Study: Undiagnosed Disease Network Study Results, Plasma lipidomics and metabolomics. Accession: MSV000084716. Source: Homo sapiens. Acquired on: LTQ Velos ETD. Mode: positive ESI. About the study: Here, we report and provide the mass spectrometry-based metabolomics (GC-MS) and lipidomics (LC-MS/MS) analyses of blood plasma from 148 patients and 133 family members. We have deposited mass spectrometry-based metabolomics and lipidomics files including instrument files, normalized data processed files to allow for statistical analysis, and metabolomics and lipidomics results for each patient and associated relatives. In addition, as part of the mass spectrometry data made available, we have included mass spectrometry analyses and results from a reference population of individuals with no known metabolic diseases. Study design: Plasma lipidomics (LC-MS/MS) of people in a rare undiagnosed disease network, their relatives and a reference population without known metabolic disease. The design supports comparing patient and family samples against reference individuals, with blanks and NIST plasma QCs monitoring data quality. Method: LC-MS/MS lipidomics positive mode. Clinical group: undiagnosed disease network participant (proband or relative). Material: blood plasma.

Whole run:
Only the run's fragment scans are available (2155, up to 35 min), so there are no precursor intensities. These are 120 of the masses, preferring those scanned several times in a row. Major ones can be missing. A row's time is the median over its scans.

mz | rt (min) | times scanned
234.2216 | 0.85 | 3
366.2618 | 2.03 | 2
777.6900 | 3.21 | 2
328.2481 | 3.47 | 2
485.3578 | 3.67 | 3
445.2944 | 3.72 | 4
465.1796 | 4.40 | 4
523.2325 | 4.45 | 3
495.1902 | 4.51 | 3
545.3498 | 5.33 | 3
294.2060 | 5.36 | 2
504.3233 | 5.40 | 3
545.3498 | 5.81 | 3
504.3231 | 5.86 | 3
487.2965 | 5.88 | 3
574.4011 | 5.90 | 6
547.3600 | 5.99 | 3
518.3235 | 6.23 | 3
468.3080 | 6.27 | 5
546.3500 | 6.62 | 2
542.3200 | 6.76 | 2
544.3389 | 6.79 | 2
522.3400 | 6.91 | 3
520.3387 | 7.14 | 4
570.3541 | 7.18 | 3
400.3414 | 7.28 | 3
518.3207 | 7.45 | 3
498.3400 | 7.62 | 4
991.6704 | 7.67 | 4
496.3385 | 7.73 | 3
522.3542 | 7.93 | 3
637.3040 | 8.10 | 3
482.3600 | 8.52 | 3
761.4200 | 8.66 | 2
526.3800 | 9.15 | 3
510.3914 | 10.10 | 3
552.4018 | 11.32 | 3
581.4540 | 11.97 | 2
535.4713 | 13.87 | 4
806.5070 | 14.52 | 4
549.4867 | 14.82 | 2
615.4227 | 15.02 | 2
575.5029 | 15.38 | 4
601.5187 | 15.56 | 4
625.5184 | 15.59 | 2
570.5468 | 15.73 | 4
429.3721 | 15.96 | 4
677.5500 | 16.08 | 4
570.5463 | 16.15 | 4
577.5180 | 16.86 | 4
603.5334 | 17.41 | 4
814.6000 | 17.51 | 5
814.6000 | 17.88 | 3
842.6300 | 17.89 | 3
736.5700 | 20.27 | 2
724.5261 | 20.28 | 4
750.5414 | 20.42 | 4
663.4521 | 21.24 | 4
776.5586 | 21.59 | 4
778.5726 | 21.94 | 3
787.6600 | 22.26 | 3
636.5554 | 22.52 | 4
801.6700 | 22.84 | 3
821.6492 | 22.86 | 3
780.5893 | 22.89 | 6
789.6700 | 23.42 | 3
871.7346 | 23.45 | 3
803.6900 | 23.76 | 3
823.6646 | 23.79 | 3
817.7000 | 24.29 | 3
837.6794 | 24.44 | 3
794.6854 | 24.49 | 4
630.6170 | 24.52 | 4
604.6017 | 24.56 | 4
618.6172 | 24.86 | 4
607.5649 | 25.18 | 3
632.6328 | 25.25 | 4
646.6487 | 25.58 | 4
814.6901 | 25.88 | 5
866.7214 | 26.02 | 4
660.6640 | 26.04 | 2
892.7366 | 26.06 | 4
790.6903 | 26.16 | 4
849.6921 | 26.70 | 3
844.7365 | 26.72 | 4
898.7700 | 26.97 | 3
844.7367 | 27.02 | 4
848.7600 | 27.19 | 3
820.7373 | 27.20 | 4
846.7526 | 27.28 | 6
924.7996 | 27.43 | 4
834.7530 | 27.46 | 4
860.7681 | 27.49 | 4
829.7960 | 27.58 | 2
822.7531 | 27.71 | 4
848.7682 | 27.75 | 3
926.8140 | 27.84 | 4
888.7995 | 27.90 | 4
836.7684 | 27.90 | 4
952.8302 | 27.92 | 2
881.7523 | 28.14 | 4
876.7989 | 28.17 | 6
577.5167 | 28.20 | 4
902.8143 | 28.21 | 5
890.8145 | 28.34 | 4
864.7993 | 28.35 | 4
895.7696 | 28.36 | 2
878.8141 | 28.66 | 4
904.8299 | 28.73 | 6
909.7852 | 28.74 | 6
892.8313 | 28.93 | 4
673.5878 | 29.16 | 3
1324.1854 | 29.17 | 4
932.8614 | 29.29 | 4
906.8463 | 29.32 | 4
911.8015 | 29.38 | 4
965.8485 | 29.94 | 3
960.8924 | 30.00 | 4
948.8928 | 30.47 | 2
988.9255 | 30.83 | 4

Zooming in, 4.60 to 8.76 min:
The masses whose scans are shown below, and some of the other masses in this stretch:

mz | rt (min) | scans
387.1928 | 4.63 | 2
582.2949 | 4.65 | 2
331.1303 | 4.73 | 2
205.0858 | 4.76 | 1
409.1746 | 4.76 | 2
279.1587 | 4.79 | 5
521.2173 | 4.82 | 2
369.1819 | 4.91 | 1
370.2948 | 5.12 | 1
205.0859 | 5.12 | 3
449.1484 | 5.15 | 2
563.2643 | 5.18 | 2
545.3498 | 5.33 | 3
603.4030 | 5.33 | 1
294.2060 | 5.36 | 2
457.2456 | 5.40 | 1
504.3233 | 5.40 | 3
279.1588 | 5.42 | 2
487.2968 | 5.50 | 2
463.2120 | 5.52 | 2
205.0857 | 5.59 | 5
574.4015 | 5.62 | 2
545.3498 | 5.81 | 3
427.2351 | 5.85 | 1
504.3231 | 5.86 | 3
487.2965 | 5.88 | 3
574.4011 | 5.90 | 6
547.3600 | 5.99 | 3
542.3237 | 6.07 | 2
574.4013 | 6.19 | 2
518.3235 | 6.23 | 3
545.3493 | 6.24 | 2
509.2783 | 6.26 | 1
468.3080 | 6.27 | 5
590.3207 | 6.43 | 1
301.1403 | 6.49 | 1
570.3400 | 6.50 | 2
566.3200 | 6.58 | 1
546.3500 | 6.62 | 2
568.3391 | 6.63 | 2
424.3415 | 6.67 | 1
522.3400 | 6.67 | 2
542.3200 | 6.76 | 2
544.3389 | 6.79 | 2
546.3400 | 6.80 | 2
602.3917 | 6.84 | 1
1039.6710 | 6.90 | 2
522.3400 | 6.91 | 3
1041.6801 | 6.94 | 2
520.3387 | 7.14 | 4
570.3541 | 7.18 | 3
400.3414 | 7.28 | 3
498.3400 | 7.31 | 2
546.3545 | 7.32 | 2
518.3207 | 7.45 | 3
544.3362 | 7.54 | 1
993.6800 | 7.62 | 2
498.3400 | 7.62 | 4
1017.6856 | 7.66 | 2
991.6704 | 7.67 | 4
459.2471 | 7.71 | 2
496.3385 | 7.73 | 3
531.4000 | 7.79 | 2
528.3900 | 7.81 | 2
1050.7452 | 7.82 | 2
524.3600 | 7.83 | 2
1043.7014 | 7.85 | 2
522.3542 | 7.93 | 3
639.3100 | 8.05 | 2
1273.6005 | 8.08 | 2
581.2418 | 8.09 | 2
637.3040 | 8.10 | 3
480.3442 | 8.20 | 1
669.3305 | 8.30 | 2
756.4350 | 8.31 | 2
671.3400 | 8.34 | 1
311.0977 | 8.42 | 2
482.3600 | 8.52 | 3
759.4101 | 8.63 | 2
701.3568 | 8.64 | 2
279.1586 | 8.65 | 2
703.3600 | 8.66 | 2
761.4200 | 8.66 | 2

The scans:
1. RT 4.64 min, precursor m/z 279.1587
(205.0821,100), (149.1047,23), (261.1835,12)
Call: Composition C16H23O4+; not identified further. A better scan would help confirm this. Some main peaks are unassigned, so the spectrum may be mixed.

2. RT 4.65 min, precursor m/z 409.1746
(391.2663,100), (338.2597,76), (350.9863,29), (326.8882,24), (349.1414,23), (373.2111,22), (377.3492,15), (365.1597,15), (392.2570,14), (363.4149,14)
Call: Tentative composition C23H25N2O5+. A better scan would help confirm this.

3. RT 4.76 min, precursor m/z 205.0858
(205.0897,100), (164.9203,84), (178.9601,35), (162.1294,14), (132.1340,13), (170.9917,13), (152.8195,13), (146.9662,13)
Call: Likely inorganic or metal-containing ion. A better scan would help confirm this. Confidence 0.78.

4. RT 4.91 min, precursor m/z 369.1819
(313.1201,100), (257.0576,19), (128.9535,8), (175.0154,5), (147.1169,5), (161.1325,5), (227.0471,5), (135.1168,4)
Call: Neutral losses: C4H8 to 313.1201. Tentative composition C21H25N2O4+. A better scan would help confirm this.

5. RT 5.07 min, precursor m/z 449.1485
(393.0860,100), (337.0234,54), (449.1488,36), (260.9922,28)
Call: Neutral losses: C4H8 to 393.0860. Tentative formulas, best first: C19H31O8P2+ 0.31. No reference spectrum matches.

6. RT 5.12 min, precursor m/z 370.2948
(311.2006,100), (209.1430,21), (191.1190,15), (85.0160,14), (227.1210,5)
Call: Tentative composition C21H40NO4+. Some main peaks are unassigned, so the spectrum may be mixed.

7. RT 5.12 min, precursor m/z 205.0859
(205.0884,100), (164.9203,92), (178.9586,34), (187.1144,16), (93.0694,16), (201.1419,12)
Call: Likely inorganic or metal-containing ion. A better scan would help confirm this. Confidence 0.78.

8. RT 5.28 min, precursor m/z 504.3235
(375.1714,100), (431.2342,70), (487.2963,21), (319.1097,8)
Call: Tentative composition C29H47NO4P+. Confidence 0.59.
Possible structures for C29H43O4P [M+NH4]+ (probability): 0.47 CC(C)(C)c1cc2c(c(C(C)(C)C)c1)OP(=O)(O)Oc1c(cc(C(C)(C)C)cc1C(C)(C)C)C2; 0.53 not listed

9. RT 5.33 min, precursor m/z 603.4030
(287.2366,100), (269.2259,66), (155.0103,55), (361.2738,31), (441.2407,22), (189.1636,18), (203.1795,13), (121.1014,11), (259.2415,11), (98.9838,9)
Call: Fragments with one fitting formula: 121.1014 C9H13+. No confident formula. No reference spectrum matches.

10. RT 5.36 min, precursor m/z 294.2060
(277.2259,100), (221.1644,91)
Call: Composition C17H28NO3+; not identified further. A better scan would help confirm this. Some main peaks are unassigned, so the spectrum may be mixed.

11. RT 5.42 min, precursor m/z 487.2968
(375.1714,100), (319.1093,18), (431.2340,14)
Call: Neutral losses: C4H8 to 431.2340. Tentatively CC(C)(C)c1cc2c(c(C(C)(C)C)c1)OP(=O)(O)Oc1c(cc(C(C)(C)C)cc1C(C)(C)C)C2 (C29H43O4P, [M+H]+). Confidence 0.52.
Possible structures for C29H43O4P [M+H]+ (probability): 0.52 CC(C)(C)c1cc2c(c(C(C)(C)C)c1)OP(=O)(O)Oc1c(cc(C(C)(C)C)cc1C(C)(C)C)C2; 0.04 CC(C)(C)c1ccc2c(C(C)(C)C)c1Cc1c(C(C)(C)C)ccc(c1C(C)(C)C)OP(=O)(O)O2; 0.04 COP1(=O)Oc2c(cc(C(C)(C)C)cc2C(C)(C)C)-c2cc(C(C)(C)C)cc(C(C)(C)C)c2O1; 0.04 CC(C)(C)c1cc2c(c(C(C)(C)C)c1)Cc1c(cc(C(C)(C)C)cc1C(C)(C)C)OP(=O)(O)O2; 0.36 not listed

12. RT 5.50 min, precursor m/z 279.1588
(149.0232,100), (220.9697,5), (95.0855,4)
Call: Ion C16H23O4+, likely [M+H]+ of C16H22O4; structure open. Confidence 0.89. Class: Benzene and substituted derivatives.

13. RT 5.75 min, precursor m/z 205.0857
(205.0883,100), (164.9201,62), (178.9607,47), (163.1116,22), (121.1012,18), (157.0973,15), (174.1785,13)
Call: Likely inorganic or metal-containing ion. A better scan would help confirm this. Confidence 0.78.

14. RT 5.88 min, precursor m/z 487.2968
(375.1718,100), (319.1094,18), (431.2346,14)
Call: Neutral losses: C4H8 to 431.2346. Fragments: 431.2346 C25H36O4P+, 375.1718 C21H28O4P+, 319.1094 C17H20O4P+. Tentatively CC(C)(C)c1cc2c(c(C(C)(C)C)c1)OP(=O)(O)Oc1c(cc(C(C)(C)C)cc1C(C)(C)C)C2 (C29H43O4P, [M+H]+). Confidence 0.53.
Possible structures for C29H43O4P [M+H]+ (probability): 0.53 CC(C)(C)c1cc2c(c(C(C)(C)C)c1)OP(=O)(O)Oc1c(cc(C(C)(C)C)cc1C(C)(C)C)C2; 0.04 CC(C)(C)c1ccc2c(C(C)(C)C)c1Cc1c(C(C)(C)C)ccc(c1C(C)(C)C)OP(=O)(O)O2; 0.04 COP1(=O)Oc2c(cc(C(C)(C)C)cc2C(C)(C)C)-c2cc(C(C)(C)C)cc(C(C)(C)C)c2O1; 0.04 CC(C)(C)c1cc2c(c(C(C)(C)C)c1)Cc1c(cc(C(C)(C)C)cc1C(C)(C)C)OP(=O)(O)O2; 0.35 not listed

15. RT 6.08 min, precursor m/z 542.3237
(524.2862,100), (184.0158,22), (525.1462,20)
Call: Tentative composition C28H49NO7P+. A better scan would help confirm this.

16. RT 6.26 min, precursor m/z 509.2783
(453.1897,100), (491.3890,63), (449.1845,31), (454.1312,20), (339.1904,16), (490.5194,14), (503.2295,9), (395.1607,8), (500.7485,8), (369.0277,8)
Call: Tentative composition C29H43NaO4P+. This ion alone may not settle the call.

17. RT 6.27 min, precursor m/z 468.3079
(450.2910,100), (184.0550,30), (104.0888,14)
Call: Tentative composition C22H47NO7P+. A better scan would help confirm this.

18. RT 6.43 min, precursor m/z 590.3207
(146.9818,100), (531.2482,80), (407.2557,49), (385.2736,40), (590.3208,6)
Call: Neutral losses: C3H9N to 531.2482. Assigned product ions: 531.2482 C27H41NaO7P+, 146.9818 C2H5NaO4P+. Probably LPC 22:6, C30H50NO7P, as [M+Na]+. Confidence 0.76.

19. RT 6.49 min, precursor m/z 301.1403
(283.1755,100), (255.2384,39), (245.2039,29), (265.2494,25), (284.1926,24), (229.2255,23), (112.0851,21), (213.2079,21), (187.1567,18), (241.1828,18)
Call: Composition C16H22NaO4+; not identified further. This ion alone may not settle the call. Some main peaks are unassigned, so the spectrum may be mixed.

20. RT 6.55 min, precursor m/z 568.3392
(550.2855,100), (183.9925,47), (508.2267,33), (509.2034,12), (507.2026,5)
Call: Composition C30H51NO7P+; not identified further. A better scan would help confirm this. Some main peaks are unassigned, so the spectrum may be mixed.

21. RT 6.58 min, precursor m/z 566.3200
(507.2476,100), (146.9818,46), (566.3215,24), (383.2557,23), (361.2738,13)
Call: Neutral losses: C3H9N to 507.2476. Peaks explained: 507.2476 C25H41NaO7P+, 146.9818 C2H5NaO4P+. Probably LPC 20:4, C28H50NO7P, as [M+Na]+. Confidence 0.85.

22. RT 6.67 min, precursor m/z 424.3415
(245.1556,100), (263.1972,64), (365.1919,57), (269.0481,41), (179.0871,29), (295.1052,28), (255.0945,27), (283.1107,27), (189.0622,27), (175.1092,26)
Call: Tentative composition C25H46NO4+.

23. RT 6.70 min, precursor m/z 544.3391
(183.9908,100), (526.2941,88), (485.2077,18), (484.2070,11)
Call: Composition C28H51NO7P+; not identified further. A better scan would help confirm this. Some main peaks are unassigned, so the spectrum may be mixed.

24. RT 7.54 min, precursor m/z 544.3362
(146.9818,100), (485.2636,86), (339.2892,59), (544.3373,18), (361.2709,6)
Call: Fragment formulas: 485.2636 C23H43NaO7P+, 339.2892 C21H39O3+, 146.9818 C2H5NaO4P+. Ion C26H52NNaO7P+, likely [M+Na]+ of C26H52NO7P; structure open. Confidence 0.99.

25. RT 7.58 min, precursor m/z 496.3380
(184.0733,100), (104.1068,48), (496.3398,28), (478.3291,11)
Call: Assigned product ions: 184.0733 C5H15NO4P+, 104.1068 C5H14NO+. LPC 16:0, C24H50NO7P, [M+H]+; lysophosphatidylcholine by its class-specific fragments.

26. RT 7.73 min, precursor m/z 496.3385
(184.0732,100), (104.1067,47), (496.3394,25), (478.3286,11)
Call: [M+H]+ of LPC 16:0, C24H50NO7P (rule-based lipid annotation).

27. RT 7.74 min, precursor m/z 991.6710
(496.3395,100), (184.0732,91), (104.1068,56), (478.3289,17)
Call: Comes out with scan 25, and the two masses fit one molecule, C24H50NO7P, as [M+H]+ there and [2M+H]+ here. The ion is then C48H101N2O14P2+.

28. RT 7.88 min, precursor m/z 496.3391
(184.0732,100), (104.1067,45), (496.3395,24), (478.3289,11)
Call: lysophosphatidylcholine; LPC 16:0; C24H50NO7P; [M+H]+.

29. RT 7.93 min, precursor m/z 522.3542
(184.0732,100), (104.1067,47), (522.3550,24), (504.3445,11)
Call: Assigned product ions: 504.3445 C26H51NO6P+, 184.0732 C5H15NO4P+, 104.1067 C5H14NO+. Lipid: LPC 18:1 (C26H52NO7P, [M+H]+).

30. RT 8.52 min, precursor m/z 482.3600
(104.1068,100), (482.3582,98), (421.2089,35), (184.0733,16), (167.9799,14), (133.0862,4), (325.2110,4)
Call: Probably LPC O-16:0, C24H52NO6P, as [M+H]+. Confidence 0.77.

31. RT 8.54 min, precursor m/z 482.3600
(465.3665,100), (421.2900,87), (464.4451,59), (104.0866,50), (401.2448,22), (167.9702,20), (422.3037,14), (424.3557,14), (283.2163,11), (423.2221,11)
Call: Composition C24H53NO6P+; not identified further. A better scan would help confirm this. Some main peaks are unassigned, so the spectrum may be mixed.

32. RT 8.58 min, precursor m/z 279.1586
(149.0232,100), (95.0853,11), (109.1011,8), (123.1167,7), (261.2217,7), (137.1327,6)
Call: Ion C16H23O4+, likely [M+H]+ of C16H22O4; structure open. Confidence 0.96.

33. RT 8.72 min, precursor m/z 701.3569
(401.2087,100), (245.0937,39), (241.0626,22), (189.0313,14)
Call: Peaks explained: 401.2087 C20H34O6P+, 245.0937 C11H18O4P+, 241.0626 C11H14O4P+, 189.0313 C7H10O4P+. Tentative composition C35H59O10P2+. Confidence 0.75.

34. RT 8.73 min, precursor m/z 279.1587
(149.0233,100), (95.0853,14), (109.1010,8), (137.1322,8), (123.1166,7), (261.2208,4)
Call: [M+H]+ of C16H22O4; a weak lead is Dibutyl phthalate, CCCCOC(=O)c1ccccc1C(=O)OCCCC or something close to it. Confidence 0.50. Class: Benzene and substituted derivatives.

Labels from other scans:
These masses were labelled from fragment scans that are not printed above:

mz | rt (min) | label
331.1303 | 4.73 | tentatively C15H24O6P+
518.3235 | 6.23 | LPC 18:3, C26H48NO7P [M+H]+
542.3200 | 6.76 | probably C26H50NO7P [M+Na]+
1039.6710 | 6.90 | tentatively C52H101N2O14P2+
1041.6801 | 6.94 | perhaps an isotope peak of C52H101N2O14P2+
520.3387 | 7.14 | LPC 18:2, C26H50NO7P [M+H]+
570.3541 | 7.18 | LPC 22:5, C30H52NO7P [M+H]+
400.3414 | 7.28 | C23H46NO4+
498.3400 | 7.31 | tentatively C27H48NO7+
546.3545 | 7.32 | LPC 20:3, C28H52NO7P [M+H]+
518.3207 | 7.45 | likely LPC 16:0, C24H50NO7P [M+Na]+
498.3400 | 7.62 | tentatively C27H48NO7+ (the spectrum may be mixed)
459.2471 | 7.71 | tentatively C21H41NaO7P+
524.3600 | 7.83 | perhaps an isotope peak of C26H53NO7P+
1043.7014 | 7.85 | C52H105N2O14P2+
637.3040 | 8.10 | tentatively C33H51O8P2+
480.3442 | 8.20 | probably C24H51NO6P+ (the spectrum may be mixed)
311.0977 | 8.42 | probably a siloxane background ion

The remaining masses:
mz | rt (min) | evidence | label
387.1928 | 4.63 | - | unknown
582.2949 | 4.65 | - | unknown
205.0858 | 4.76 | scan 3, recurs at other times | probably an inorganic or metal-containing ion (perhaps background, or a peak's tail)
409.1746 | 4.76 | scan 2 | tentatively C23H25N2O5+
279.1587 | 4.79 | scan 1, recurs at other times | probably C16H23O4+ (the spectrum may be mixed) (perhaps background, or a peak's tail)
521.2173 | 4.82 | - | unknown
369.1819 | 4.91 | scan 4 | tentatively C21H25N2O4+
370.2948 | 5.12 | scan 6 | tentatively C21H40NO4+ (the spectrum may be mixed)
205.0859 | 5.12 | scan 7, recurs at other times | probably an inorganic or metal-containing ion (perhaps background, or a peak's tail)
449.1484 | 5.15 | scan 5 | unknown
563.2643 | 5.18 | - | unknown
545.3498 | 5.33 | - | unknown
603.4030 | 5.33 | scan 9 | unknown
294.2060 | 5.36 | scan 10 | probably C17H28NO3+ (the spectrum may be mixed)
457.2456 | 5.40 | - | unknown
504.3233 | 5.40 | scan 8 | tentatively C29H47NO4P+
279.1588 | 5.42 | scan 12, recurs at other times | probably C16H22O4 [M+H]+ (perhaps background, or a peak's tail)
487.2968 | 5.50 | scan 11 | tentatively CC(C)(C)c1cc2c(c(C(C)(C)C)c1)OP(=O)(O)Oc1c(cc(C(C)(C)C)cc1C(C)(C)C)C2, C29H43O4P [M+H]+, usually a lab contaminant
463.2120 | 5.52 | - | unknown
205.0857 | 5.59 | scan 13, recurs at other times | probably an inorganic or metal-containing ion (perhaps background, or a peak's tail)
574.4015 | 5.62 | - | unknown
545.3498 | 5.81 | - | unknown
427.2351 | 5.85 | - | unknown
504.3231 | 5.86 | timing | probably [M+NH4]+ of the molecule that gives 487.2965 (C29H43O4P), usually a lab contaminant
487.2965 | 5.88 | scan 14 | tentatively CC(C)(C)c1cc2c(c(C(C)(C)C)c1)OP(=O)(O)Oc1c(cc(C(C)(C)C)cc1C(C)(C)C)C2, C29H43O4P [M+H]+, usually a lab contaminant
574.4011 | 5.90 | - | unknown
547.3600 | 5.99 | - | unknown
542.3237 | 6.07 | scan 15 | tentatively C28H49NO7P+
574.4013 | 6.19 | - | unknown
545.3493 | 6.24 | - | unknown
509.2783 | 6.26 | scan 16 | tentatively C29H43NaO4P+
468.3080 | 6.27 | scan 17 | tentatively C22H47NO7P+
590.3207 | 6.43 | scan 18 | likely LPC 22:6, C30H50NO7P [M+Na]+
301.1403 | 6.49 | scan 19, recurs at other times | probably C16H22NaO4+ (the spectrum may be mixed) (perhaps background, or a peak's tail)
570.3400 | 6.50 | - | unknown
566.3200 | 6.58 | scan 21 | likely LPC 20:4, C28H50NO7P [M+Na]+
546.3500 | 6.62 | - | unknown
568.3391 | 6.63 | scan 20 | probably C30H51NO7P+ (the spectrum may be mixed)
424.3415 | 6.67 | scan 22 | tentatively C25H46NO4+
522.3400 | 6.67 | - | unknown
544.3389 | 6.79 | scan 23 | probably C28H51NO7P+ (the spectrum may be mixed)
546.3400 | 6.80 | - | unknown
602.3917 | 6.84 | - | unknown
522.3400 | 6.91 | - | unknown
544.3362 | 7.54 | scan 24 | probably C26H52NO7P [M+Na]+
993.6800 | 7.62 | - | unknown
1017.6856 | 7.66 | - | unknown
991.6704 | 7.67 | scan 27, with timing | probably [2M+H]+ of the molecule that gives 496.3385 (LPC 16:0)
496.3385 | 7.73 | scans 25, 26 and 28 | LPC 16:0, C24H50NO7P [M+H]+
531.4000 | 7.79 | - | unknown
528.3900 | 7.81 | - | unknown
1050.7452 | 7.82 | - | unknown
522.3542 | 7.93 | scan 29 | LPC 18:1, C26H52NO7P [M+H]+
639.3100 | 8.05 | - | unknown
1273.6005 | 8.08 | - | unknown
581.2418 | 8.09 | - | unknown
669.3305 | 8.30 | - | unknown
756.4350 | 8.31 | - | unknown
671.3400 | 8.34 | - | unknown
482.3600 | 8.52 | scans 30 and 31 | likely LPC O-16:0, C24H52NO6P [M+H]+
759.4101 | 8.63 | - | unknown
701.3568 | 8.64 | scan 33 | tentatively C35H59O10P2+
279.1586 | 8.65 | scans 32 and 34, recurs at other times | tentatively Dibutyl phthalate or an isomer, C16H22O4 [M+H]+, usually a lab contaminant (perhaps background, or a peak's tail)
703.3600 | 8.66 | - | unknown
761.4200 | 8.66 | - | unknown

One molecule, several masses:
- At 5.88 min, 2 masses probably come from one molecule, tentatively CC(C)(C)c1cc2c(c(C(C)(C)C)c1)OP(=O)(O)Oc1c(cc(C(C)(C)C)cc1C(C)(C)C)C2 (C29H43O4P), usually a lab contaminant: 487.2965 [M+H]+ and 504.3231 [M+NH4]+.
- At 7.73 min, 2 masses probably come from one molecule, LPC 16:0 (C24H50NO7P): 496.3385 [M+H]+ and 991.6704 [2M+H]+.